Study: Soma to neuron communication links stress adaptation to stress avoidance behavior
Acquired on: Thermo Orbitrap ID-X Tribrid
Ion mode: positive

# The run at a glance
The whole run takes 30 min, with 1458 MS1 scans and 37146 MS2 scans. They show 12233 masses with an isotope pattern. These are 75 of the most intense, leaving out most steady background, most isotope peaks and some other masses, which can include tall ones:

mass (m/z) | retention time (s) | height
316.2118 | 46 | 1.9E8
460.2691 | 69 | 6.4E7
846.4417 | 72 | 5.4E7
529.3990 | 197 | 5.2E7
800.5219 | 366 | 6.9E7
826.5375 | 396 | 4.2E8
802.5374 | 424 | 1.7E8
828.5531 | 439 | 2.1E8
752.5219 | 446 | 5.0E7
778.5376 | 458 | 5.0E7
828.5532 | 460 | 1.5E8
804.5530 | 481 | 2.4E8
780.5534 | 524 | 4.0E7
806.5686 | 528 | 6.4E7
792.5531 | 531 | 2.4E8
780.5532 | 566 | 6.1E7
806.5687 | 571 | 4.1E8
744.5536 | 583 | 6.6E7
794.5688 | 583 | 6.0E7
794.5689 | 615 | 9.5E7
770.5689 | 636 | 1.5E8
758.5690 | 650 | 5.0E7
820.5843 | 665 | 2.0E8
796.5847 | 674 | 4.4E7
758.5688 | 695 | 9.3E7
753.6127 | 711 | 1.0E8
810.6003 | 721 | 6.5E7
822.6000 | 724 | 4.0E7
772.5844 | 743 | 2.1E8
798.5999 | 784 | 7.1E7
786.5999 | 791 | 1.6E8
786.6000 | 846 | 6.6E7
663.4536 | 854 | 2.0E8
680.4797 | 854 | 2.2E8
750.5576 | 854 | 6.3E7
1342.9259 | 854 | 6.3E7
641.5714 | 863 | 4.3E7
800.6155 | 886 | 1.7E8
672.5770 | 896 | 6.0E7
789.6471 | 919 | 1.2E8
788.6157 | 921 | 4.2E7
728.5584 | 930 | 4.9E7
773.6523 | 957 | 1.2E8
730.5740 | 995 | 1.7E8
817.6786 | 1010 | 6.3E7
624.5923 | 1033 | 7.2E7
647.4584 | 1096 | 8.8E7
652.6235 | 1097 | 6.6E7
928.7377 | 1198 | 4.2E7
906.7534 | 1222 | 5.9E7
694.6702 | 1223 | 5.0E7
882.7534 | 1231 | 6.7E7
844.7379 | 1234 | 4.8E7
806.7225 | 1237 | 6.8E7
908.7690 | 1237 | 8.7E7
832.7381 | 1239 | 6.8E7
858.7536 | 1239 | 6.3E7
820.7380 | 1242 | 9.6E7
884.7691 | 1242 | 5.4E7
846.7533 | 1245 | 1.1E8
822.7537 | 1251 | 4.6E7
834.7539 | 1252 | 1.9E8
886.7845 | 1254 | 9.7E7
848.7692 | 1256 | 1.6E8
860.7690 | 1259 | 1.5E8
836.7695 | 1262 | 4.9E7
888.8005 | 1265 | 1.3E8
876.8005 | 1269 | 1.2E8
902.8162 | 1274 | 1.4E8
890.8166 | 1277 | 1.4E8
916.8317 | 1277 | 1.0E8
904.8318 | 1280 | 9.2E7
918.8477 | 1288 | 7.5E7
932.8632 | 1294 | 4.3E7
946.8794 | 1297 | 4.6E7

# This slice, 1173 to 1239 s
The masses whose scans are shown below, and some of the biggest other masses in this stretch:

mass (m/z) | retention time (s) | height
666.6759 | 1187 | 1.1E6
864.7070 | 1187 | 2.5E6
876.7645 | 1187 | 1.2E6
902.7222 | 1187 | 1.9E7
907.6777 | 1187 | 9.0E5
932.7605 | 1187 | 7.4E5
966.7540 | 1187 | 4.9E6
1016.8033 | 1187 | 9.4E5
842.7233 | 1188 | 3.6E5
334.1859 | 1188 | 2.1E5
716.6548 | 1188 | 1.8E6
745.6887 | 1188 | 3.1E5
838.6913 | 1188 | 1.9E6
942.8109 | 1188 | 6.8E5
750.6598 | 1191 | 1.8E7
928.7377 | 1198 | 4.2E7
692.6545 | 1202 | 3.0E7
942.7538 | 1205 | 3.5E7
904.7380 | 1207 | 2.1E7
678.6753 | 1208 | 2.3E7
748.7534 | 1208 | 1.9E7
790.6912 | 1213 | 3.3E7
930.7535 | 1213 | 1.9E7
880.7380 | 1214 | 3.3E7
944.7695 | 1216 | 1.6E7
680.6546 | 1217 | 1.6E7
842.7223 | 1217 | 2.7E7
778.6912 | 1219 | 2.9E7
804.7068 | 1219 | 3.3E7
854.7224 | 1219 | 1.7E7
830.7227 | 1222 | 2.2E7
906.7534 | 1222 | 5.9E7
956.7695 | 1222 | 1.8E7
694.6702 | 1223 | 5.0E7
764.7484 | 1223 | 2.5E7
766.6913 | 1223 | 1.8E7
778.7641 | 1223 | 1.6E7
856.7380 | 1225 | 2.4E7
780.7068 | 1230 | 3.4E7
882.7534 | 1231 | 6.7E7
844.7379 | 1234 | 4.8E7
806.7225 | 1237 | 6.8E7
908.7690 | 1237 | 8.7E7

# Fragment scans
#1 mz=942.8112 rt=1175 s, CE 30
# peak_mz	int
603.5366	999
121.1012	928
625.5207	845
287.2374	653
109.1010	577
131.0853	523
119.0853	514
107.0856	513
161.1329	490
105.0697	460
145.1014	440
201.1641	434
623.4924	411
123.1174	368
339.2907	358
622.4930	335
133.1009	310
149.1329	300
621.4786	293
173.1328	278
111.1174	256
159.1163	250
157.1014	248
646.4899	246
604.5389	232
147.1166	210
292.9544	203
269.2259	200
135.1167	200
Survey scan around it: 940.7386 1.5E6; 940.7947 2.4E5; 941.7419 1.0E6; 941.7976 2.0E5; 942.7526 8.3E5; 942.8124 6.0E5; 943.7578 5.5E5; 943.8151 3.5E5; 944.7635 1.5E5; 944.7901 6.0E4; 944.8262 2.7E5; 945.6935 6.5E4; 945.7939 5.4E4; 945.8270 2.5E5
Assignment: Ion formula C59H108NO7+; adduct and structure open. Confidence 0.98. The spectrum may be mixed.
Peaks:
- 105.0697 C8H9+
- 107.0856 C8H11+
- 109.1010 C8H13+
- 111.1174 C8H15+
- 119.0853 C9H11+
- 121.1012 C9H13+
- 123.1174 C9H15+
- 131.0853 C10H11+
- 133.1009 C10H13+
- 135.1167 C10H15+
- 145.1014 C11H13+
- 147.1166 C11H15+
- 149.1329 C11H17+
- 157.1014 C12H13+
- 159.1163 C12H15+
- 161.1329 C12H17+
- 173.1328 C13H17+
- 201.1641 C15H21+
- 269.2259 C20H29+
- 339.2907 C24H37N+•

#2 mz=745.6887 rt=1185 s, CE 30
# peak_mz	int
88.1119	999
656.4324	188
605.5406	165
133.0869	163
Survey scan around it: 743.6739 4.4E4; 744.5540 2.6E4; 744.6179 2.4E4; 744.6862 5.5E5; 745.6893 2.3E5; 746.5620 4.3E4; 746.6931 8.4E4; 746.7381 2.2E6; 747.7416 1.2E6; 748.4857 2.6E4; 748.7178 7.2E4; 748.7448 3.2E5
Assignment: Ion formula probably C48H90NO4+. What was isolated is the M+1 isotope of that ion. Confidence 0.66.

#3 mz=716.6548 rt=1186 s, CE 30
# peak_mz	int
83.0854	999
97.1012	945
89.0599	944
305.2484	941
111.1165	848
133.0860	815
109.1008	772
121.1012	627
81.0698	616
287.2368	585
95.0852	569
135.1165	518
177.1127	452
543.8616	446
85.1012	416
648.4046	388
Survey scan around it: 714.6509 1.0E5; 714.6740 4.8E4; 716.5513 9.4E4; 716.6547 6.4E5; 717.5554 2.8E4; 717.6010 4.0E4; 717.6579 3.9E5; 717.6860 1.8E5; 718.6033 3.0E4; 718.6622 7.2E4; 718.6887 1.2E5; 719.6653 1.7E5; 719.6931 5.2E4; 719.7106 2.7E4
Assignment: Ion formula probably C46H86NO4+. Confidence 0.61.
Candidates for C46H82O4 [M+NH4]+, with the chance of each:
- CCCCCC=CCC=CCC=CCC=CCCCC(=O)OC(CCCCCCCCCCCCCCCCC)CCCCCCCC(=O)O (in silico), p=0.11
- 10-[(Z)-hexacos-15-enoyl]oxyicosa-11,14,17-trienoic acid, CCC=CCC=CCC=CC(CCCCCCCCC(=O)O)OC(=O)CCCCCCCCCCCCCC=CCCCCCCCCCC, p=0.04
- other, p=0.85
Peaks:
- 81.0698 C6H9+
- 83.0854 C6H11+
- 85.1012 C6H13+
- 95.0852 C7H11+
- 97.1012 C7H13+
- 109.1008 C8H13+
- 111.1165 C8H15+
- 121.1012 C9H13+
- 135.1165 C10H15+
- 287.2368 C20H31O+

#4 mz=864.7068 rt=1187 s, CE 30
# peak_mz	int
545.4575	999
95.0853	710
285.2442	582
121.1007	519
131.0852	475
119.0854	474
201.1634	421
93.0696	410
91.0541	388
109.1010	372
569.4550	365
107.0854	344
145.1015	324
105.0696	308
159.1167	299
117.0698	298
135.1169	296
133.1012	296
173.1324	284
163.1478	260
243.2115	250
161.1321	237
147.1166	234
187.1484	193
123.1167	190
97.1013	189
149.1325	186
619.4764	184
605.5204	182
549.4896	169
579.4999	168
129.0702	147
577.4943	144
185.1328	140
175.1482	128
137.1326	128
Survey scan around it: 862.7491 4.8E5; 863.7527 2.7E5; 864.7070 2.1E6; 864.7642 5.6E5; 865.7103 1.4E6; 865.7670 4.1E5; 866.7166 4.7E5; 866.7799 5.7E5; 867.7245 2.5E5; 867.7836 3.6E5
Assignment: Ion formula C55H94NO6+; adduct and structure open. Confidence 0.99.
Peaks:
- 91.0541 C7H7+
- 93.0696 C7H9+
- 95.0853 C7H11+
- 97.1013 C7H13+
- 105.0696 C8H9+
- 107.0854 C8H11+
- 109.1010 C8H13+
- 117.0698 C9H9+
- 119.0854 C9H11+
- 121.1007 C9H13+
- 123.1167 C9H15+
- 129.0702 C10H9+
- 131.0852 C10H11+
- 133.1012 C10H13+
- 135.1169 C10H15+
- 137.1326 C10H17+
- 145.1015 C11H13+
- 147.1166 C11H15+
- 149.1325 C11H17+
- 159.1167 C12H15+
- 161.1321 C12H17+
- 163.1478 C12H19+
- 173.1324 C13H17+
- 175.1482 C13H19+
- 185.1328 C14H17+
- 187.1484 C14H19+
- 201.1634 C15H21+
- 285.2442 C20H31N+•
- 545.4575 C38H59NO+•
- 549.4896 C38H63NO+•
- 569.4550 C37H61O4+
- 579.4999 C39H65NO2+•

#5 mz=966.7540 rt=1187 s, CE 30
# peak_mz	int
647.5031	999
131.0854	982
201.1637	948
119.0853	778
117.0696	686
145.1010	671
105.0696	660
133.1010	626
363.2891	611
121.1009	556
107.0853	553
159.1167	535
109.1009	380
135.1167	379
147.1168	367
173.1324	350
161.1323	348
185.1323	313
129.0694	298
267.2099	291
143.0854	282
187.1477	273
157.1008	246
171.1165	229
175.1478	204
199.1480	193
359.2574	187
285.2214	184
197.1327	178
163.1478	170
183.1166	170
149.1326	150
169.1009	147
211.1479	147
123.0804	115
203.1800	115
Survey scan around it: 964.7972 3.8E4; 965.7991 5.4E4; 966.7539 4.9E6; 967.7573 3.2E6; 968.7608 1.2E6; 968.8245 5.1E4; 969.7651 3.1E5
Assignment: [M+NH4]+ of TG 60:13, C63H96O6 (rule-based lipid annotation).
Peaks:
- 105.0696 C8H9+
- 107.0853 C8H11+
- 109.1009 C8H13+
- 117.0696 C9H9+
- 119.0853 C9H11+
- 121.1009 C9H13+
- 123.0804 C8H11O+
- 129.0694 C10H9+
- 131.0854 C10H11+
- 133.1010 C10H13+
- 135.1167 C10H15+
- 143.0854 C11H11+
- 145.1010 C11H13+
- 147.1168 C11H15+
- 149.1326 C11H17+
- 157.1008 C12H13+
- 159.1167 C12H15+
- 161.1323 C12H17+
- 163.1478 C12H19+
- 169.1009 C13H13+
- 171.1165 C13H15+
- 173.1324 C13H17+
- 175.1478 C13H19+
- 183.1166 C14H15+
- 185.1323 C14H17+
- 187.1477 C14H19+
- 197.1327 C15H17+
- 199.1480 C15H19+
- 201.1637 C15H21+
- 203.1800 C15H23+
- 211.1479 C16H19+
- 267.2099 C20H27+
- 285.2214 C20H29O+
- 359.2574 C23H35O3+
- 363.2891 C23H39O3+
- 647.5031 C43H67O4+

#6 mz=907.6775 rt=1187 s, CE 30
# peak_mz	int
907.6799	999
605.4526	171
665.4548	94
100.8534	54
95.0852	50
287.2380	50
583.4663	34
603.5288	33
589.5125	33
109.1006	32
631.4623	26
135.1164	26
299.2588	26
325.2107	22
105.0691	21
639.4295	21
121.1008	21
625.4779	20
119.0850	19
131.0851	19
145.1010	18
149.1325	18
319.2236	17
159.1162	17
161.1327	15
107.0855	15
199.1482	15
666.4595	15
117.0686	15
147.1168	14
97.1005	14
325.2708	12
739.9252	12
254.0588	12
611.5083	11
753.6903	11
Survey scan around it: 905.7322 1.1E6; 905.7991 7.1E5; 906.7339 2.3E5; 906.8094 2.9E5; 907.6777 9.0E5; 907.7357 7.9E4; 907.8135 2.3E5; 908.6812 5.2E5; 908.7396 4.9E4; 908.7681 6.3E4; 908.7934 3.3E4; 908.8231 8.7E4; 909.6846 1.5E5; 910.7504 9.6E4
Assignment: Ion formula probably C58H92NaO6+. Confidence 0.53.
Peaks:
- 95.0852 C7H11+
- 97.1005 C7H13+
- 105.0691 C8H9+
- 107.0855 C8H11+
- 109.1006 C8H13+
- 119.0850 C9H11+
- 121.1008 C9H13+
- 131.0851 C10H11+
- 135.1164 C10H15+
- 145.1010 C11H13+
- 147.1168 C11H15+
- 149.1325 C11H17+
- 159.1162 C12H15+
- 161.1327 C12H17+
- 199.1482 C15H19+
- 319.2236 C18H32NaO3+
- 325.2708 C18H38NaO3+
- 605.4526 C38H62NaO4+
- 625.4779 C38H66NaO5+
- 753.6903 C54H89O+ (loss of C4H3NaO5)
- 907.6799 precursor

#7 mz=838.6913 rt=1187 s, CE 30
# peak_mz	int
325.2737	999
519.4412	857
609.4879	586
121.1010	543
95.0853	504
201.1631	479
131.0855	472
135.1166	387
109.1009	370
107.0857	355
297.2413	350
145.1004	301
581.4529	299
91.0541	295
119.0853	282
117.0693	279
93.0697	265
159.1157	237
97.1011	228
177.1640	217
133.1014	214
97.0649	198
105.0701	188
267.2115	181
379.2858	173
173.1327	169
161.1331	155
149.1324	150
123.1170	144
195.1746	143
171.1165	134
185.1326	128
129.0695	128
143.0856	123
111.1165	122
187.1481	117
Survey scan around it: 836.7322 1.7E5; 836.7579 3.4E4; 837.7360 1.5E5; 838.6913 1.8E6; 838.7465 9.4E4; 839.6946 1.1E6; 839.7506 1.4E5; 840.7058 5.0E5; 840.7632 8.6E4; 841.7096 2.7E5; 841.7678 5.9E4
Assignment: Lipid: TG 50:7 (C53H88O6, [M+NH4]+).
Peaks:
- 91.0541 C7H7+
- 93.0697 C7H9+
- 95.0853 C7H11+
- 97.0649 C6H9O+
- 97.1011 C7H13+
- 105.0701 C8H9+
- 107.0857 C8H11+
- 109.1009 C8H13+
- 111.1165 C8H15+
- 117.0693 C9H9+
- 119.0853 C9H11+
- 121.1010 C9H13+
- 123.1170 C9H15+
- 129.0695 C10H9+
- 131.0855 C10H11+
- 133.1014 C10H13+
- 135.1166 C10H15+
- 143.0856 C11H11+
- 145.1004 C11H13+
- 149.1324 C11H17+
- 159.1157 C12H15+
- 161.1331 C12H17+
- 171.1165 C13H15+
- 173.1327 C13H17+
- 177.1640 C13H21+
- 185.1326 C14H17+
- 187.1481 C14H19+
- 195.1746 C13H23O+
- 201.1631 C15H21+
- 297.2413 C18H33O3+
- 325.2737 C20H37O3+
- 379.2858 C26H37NO+•
- 519.4412 C33H59O4+
- 609.4879 C40H65O4+

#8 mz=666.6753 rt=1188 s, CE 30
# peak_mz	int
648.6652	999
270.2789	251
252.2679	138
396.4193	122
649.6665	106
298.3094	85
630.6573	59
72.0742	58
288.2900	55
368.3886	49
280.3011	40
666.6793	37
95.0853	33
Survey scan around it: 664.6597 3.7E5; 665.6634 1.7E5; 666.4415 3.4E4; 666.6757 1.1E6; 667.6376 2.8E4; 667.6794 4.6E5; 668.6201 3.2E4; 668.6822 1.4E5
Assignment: C43H88NO3+; most likely C43H87NO3 as [M+H]+. No structure assigned. Confidence 0.99.
Peaks:
- 252.2679 C17H34N+
- 270.2789 C17H36NO+
- 288.2900 C17H38NO2+
- 298.3094 C19H40NO+
- 368.3886 C24H50NO+
- 396.4193 C26H54NO+
- 648.6652 C43H86NO2+ (loss of H2O)
- 666.6793 precursor

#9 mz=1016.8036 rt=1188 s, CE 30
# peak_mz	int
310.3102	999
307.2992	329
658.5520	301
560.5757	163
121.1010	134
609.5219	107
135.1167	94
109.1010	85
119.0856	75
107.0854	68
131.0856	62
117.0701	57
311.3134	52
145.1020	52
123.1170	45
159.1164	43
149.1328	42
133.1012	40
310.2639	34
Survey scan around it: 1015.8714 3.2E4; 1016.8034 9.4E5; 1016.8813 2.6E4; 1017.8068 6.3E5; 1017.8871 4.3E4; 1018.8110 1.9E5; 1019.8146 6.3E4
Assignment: Ion formula probably C61H111NO8P+. Confidence 0.61.
Candidates for C61H110NO8P [M+H]+, with the chance of each:
- CCC=CCC=CCC=CCC=CCC=CCCCC(=O)OC(COCCCCCCCCCCCCC=CCCCC)COP(=O)(O)OCCNC(=O)CCCCCCCCCCCCCCCCC, p=0.17
- CCC=CCC=CCC=CCC=CCC=CCC=CCCC(=O)OC(COCCCCCCCCCCCCCCCC)COP(=O)(O)OCCNC(=O)CCCCCCCCCCCCCCCCC, p=0.04
- other, p=0.79
Peaks:
- 107.0854 C8H11+
- 109.1010 C8H13+
- 117.0701 C9H9+
- 119.0856 C9H11+
- 121.1010 C9H13+
- 123.1170 C9H15+
- 131.0856 C10H11+
- 135.1167 C10H15+
- 149.1328 C11H17+
- 159.1164 C12H15+
- 307.2992 C21H39O+
- 310.3102 C20H40NO+
- 560.5757 C38H74NO+
- 658.5520 C38H77NO5P+

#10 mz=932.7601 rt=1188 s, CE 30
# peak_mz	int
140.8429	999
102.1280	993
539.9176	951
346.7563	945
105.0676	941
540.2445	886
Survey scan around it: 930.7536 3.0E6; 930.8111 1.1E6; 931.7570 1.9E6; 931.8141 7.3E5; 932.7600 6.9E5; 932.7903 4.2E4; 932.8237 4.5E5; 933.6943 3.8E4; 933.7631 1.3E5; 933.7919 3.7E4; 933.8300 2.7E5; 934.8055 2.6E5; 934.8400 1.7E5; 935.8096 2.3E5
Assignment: Ion formula probably C60H100NO6+. What was isolated is the M+2 isotope of that ion.

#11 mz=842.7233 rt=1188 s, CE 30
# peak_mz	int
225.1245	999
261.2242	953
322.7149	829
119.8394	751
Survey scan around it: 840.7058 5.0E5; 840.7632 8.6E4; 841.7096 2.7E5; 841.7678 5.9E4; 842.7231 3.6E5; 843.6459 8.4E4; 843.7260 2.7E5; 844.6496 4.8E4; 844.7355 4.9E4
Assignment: Ion formula probably C53H96NO6+. Much of the strong signal is not assigned to this ion.

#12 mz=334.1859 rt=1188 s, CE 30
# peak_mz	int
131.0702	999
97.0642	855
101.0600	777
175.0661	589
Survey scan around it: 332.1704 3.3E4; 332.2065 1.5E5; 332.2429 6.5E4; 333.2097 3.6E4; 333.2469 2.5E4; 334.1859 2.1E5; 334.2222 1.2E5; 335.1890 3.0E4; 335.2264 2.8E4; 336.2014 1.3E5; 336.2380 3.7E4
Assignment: Ion formula probably C15H28NO7+. A better scan would help confirm this. Confidence 0.88.
Peaks:
- 97.0642 C6H9O+
- 101.0600 C5H9O2+
- 131.0702 C6H11O3+

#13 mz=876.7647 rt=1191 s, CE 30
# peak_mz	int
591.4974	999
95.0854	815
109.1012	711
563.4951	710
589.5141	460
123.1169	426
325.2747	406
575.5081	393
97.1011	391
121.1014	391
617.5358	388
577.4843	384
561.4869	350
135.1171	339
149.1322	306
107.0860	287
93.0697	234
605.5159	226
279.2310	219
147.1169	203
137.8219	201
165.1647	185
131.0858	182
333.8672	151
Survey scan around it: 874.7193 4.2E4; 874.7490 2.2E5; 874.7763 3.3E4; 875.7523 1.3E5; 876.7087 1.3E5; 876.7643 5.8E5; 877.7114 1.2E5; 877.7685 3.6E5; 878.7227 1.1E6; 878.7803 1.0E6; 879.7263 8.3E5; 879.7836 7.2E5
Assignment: Ion formula C54H102NO7+; adduct and structure open. Confidence 0.99. Likely class: Glycerolipids.
Peaks:
- 93.0697 C7H9+
- 95.0854 C7H11+
- 97.1011 C7H13+
- 107.0860 C8H11+
- 109.1012 C8H13+
- 121.1014 C9H13+
- 123.1169 C9H15+
- 131.0858 C10H11+
- 135.1171 C10H15+
- 147.1169 C11H15+
- 149.1322 C11H17+
- 279.2310 C18H31O2+
- 561.4869 C36H65O4+
- 591.4974 C37H67O5+
- 617.5358 C39H71NO4+•

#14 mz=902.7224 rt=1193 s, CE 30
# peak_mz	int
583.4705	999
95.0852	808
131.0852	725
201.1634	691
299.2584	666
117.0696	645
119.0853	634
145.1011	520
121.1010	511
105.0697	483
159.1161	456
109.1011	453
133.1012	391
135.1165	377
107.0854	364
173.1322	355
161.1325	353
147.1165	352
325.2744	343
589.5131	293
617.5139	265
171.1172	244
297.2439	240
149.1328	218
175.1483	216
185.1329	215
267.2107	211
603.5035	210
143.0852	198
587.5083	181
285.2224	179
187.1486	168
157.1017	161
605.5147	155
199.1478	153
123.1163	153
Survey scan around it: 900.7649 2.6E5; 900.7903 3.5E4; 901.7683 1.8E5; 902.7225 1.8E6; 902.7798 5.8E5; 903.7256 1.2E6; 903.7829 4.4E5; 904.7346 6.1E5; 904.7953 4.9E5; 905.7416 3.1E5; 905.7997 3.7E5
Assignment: Ion formula C58H96NO6+; adduct and structure open. Confidence 1.00. Likely class: Glycerolipids.
Peaks:
- 95.0852 C7H11+
- 105.0697 C8H9+
- 107.0854 C8H11+
- 109.1011 C8H13+
- 117.0696 C9H9+
- 119.0853 C9H11+
- 121.1010 C9H13+
- 123.1163 C9H15+
- 131.0852 C10H11+
- 133.1012 C10H13+
- 135.1165 C10H15+
- 143.0852 C11H11+
- 145.1011 C11H13+
- 147.1165 C11H15+
- 149.1328 C11H17+
- 157.1017 C12H13+
- 159.1161 C12H15+
- 161.1325 C12H17+
- 171.1172 C13H15+
- 173.1322 C13H17+
- 175.1483 C13H19+
- 185.1329 C14H17+
- 187.1486 C14H19+
- 199.1478 C15H19+
- 201.1634 C15H21+
- 267.2107 C20H27+
- 297.2439 C21H31N+•
- 299.2584 C18H35O3+
- 583.4705 C38H63O4+
- 605.5147 C41H67NO2+•
- 617.5139 C39H69O5+

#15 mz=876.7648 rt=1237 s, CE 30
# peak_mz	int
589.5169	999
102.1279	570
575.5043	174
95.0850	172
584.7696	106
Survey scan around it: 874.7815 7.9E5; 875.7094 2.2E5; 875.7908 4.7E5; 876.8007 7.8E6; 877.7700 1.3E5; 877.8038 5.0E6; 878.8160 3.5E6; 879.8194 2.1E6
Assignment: Fragments with one fitting formula: 102.1279 C6H16N+, 95.0850 C7H11+. The spectrum may be mixed.

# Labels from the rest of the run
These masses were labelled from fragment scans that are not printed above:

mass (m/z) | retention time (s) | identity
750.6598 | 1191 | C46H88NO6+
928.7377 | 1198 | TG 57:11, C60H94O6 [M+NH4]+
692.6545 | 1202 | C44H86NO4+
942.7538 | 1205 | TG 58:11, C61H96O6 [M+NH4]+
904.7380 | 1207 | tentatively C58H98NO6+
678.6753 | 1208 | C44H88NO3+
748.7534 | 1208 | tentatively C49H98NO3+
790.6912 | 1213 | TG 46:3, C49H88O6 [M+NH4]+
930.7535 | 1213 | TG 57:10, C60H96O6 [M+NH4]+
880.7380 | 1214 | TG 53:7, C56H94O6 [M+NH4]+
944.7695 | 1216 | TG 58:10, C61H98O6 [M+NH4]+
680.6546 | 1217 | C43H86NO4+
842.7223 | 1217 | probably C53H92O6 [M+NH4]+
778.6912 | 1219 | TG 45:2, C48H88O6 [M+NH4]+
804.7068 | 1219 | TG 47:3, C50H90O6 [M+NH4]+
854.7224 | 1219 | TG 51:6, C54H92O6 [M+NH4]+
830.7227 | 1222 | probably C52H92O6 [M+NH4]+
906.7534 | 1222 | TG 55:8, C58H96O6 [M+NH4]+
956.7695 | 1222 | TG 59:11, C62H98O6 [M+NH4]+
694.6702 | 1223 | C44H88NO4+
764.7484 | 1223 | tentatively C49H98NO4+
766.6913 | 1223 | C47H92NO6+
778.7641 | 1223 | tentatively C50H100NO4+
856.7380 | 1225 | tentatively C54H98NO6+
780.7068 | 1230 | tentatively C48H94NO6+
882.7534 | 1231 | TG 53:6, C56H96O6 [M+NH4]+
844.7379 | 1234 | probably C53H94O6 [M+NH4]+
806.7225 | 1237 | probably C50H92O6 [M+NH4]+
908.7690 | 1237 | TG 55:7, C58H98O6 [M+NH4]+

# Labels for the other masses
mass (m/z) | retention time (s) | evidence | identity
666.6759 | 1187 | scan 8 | probably C43H87NO3 [M+H]+
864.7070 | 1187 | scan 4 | C55H94NO6+
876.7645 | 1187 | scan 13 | C54H102NO7+
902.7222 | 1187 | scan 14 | C58H96NO6+
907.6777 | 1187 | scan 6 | tentatively C58H92NaO6+
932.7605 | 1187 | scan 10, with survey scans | probably an isotope peak of 930.7534
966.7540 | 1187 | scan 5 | TG 60:13, C63H96O6 [M+NH4]+
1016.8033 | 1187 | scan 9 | tentatively C61H111NO8P+
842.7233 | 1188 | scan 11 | tentatively C53H96NO6+ (the spectrum may be mixed)
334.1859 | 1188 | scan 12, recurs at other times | tentatively C15H28NO7+ (perhaps background, or a peak's tail)
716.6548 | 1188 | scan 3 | tentatively C46H86NO4+
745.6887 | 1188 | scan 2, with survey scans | probably an isotope peak of 744.6863
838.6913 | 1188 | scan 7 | TG 50:7, C53H88O6 [M+NH4]+
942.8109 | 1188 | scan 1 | C59H108NO7+ (the spectrum may be mixed)